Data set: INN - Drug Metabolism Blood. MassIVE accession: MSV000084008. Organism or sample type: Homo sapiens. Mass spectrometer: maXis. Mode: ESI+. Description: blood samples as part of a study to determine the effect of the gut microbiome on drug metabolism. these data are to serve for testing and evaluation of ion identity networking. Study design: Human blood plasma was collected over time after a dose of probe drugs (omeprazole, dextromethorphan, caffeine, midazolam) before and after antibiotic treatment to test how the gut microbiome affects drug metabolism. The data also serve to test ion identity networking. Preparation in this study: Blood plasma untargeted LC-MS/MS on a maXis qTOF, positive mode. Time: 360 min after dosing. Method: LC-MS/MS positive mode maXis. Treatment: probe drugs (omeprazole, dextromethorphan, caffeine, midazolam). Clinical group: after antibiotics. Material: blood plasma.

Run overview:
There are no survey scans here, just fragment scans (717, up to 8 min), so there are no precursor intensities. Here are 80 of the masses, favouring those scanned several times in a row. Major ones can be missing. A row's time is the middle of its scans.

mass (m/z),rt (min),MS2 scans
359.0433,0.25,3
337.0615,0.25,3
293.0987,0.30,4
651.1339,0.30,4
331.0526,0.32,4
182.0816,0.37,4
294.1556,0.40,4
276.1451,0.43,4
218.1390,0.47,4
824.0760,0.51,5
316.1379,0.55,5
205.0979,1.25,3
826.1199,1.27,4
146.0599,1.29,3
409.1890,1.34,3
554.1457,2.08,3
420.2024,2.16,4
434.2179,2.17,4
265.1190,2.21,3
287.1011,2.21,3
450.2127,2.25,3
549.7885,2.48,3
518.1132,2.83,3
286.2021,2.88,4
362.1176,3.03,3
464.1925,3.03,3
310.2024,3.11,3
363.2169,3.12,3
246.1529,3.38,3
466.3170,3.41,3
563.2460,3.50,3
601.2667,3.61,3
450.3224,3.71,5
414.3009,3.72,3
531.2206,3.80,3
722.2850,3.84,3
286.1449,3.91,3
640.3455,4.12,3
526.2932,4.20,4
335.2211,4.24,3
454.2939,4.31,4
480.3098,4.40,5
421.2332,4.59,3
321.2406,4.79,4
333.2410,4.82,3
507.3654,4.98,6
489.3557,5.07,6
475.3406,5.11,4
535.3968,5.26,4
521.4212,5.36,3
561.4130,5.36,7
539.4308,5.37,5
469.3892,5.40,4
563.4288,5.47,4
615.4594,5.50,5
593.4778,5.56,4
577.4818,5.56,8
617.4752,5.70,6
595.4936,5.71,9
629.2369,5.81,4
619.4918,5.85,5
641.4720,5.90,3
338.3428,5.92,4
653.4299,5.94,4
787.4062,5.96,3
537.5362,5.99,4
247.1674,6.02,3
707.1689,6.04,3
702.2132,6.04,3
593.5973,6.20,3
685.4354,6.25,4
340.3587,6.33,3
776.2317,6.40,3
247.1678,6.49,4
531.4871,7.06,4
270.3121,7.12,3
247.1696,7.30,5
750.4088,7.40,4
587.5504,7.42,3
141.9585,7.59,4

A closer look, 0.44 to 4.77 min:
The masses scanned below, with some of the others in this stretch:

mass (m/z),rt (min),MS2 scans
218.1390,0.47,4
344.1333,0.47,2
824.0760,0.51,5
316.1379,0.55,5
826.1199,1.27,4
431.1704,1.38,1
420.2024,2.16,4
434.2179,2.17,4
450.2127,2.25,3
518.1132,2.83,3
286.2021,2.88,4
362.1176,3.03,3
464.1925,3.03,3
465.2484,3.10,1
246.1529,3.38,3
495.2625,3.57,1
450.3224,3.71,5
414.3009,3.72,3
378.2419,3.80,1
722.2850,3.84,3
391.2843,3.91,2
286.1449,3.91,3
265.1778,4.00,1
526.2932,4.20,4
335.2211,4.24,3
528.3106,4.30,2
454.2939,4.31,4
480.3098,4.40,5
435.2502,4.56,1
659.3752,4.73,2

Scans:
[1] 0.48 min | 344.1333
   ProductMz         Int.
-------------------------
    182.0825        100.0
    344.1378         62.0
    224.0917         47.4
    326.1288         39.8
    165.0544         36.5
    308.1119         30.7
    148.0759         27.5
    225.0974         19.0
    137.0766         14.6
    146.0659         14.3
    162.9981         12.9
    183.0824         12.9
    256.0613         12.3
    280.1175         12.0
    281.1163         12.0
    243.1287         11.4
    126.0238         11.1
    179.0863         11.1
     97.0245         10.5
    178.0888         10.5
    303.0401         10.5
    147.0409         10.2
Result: Mass differences fit 2 H2O to 308.1119, CH2O2 + H2O to 280.1175. No confident formula. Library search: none.

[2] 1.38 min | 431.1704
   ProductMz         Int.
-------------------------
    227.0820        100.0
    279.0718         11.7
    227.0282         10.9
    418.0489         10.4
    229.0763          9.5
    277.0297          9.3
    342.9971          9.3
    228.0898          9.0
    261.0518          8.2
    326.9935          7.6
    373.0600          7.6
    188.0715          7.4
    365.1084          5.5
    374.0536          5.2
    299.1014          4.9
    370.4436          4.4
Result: Ion formula probably C22H24N4NaO4+. Another ion of the same compound would help confirm this. (p = 0.71)

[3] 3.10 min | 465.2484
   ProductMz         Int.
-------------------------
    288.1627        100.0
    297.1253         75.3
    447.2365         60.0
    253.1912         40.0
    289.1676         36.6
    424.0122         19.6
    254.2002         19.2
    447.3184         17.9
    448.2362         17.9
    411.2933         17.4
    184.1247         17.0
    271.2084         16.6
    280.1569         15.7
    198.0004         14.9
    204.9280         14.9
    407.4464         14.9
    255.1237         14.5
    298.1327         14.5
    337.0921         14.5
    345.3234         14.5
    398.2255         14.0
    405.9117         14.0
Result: Mass differences fit H2O to 447.2365. No confident formula. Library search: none.

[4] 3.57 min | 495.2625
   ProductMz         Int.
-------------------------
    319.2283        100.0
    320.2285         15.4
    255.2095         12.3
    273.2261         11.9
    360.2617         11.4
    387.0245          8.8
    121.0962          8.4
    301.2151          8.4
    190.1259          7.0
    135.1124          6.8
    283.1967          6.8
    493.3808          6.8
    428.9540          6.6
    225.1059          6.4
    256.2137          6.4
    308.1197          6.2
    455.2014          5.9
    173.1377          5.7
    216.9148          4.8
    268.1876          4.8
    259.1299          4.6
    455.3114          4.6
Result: Mass differences fit C6H8O6 to 319.2283. Low-mass fragments fit 135.1124 C5H15N2O2+, 121.0962 C4H13N2O2+. No confident formula. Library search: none.

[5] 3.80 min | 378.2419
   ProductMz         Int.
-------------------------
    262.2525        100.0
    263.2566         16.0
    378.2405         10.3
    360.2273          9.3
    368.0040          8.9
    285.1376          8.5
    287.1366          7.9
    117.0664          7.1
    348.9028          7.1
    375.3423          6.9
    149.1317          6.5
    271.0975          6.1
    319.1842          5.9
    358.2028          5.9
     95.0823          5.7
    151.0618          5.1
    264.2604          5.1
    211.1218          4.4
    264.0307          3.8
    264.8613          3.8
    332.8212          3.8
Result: Composition C18H37NO5P+; not identified further.

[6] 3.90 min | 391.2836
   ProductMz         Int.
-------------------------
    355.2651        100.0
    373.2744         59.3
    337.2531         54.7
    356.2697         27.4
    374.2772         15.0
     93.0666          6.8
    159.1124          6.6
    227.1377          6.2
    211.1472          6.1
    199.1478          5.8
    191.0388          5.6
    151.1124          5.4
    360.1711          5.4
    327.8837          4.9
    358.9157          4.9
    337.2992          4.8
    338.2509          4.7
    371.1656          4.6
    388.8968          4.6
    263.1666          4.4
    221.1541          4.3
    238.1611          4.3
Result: Composition C24H39O4+; not identified further. This scan alone may not settle the call.

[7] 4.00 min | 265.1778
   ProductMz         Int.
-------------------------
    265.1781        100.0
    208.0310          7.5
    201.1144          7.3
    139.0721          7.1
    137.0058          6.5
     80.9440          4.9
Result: Ion formula probably C14H26NaO3+.

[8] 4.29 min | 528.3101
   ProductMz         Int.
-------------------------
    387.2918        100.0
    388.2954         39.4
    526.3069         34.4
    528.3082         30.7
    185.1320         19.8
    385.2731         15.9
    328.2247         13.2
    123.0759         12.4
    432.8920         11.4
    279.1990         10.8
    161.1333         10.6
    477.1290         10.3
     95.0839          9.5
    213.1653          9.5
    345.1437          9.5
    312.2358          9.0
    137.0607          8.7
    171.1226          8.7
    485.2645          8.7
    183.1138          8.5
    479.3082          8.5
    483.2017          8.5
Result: Assigned ions: 485.2645 C25H42O7P+, 328.2247 C14H35NO5P+, 185.1320 C14H17+, 183.1138 C7H20O3P+, 161.1333 C12H17+. Ion formula probably C27H47NO7P+.

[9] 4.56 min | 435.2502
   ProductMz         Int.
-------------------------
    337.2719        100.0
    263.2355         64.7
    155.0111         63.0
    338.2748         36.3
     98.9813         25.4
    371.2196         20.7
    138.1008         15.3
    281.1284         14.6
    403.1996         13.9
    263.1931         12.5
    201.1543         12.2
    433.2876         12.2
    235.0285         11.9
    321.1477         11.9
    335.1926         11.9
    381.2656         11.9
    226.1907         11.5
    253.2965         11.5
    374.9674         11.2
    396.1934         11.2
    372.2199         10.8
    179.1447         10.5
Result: Mass differences fit H3PO4 to 337.2719. Assigned ions: 371.2196 C16H36O7P+, 337.2719 C21H37O3+, 263.2355 C18H31O+, 155.0111 C3H8O5P+. A weak lead: LPA 18:2, C21H39O7P, [M+H]+.

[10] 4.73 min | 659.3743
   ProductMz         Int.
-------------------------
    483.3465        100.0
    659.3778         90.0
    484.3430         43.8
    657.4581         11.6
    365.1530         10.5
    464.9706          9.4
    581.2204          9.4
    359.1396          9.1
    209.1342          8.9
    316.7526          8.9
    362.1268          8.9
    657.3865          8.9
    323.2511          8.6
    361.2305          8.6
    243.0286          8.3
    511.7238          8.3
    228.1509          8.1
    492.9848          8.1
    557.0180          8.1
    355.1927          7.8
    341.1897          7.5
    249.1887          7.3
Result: Ion formula probably C35H56NaO10+. This scan alone may not settle the call. (p = 0.81)

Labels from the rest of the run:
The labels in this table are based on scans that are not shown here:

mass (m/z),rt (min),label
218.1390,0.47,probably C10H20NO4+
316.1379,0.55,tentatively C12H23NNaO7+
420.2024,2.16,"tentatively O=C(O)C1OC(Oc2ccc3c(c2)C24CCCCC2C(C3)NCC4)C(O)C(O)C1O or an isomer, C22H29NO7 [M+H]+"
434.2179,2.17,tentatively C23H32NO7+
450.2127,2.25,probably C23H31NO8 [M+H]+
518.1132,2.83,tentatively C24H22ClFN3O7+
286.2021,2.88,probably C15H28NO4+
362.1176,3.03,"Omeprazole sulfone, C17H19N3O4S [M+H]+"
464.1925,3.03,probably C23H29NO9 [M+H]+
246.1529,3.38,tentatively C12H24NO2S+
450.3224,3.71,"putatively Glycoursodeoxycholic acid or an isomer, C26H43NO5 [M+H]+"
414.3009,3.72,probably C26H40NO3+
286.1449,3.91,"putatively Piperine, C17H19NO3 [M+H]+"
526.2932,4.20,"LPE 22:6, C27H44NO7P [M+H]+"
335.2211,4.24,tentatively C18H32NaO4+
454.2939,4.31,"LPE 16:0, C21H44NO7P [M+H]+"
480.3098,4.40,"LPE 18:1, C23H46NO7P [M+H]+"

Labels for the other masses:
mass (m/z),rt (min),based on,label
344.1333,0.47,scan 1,no label
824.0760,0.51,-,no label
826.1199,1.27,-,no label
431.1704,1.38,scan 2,tentatively C22H24N4NaO4+
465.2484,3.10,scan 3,no label
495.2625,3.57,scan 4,no label
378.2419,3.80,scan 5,probably C18H37NO5P+
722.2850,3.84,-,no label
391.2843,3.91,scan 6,probably C24H39O4+
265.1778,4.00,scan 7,tentatively C14H26NaO3+
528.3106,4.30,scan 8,tentatively C27H47NO7P+
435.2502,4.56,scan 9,"tentatively LPA 18:2, C21H39O7P [M+H]+"
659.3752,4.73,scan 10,tentatively C35H56NaO10+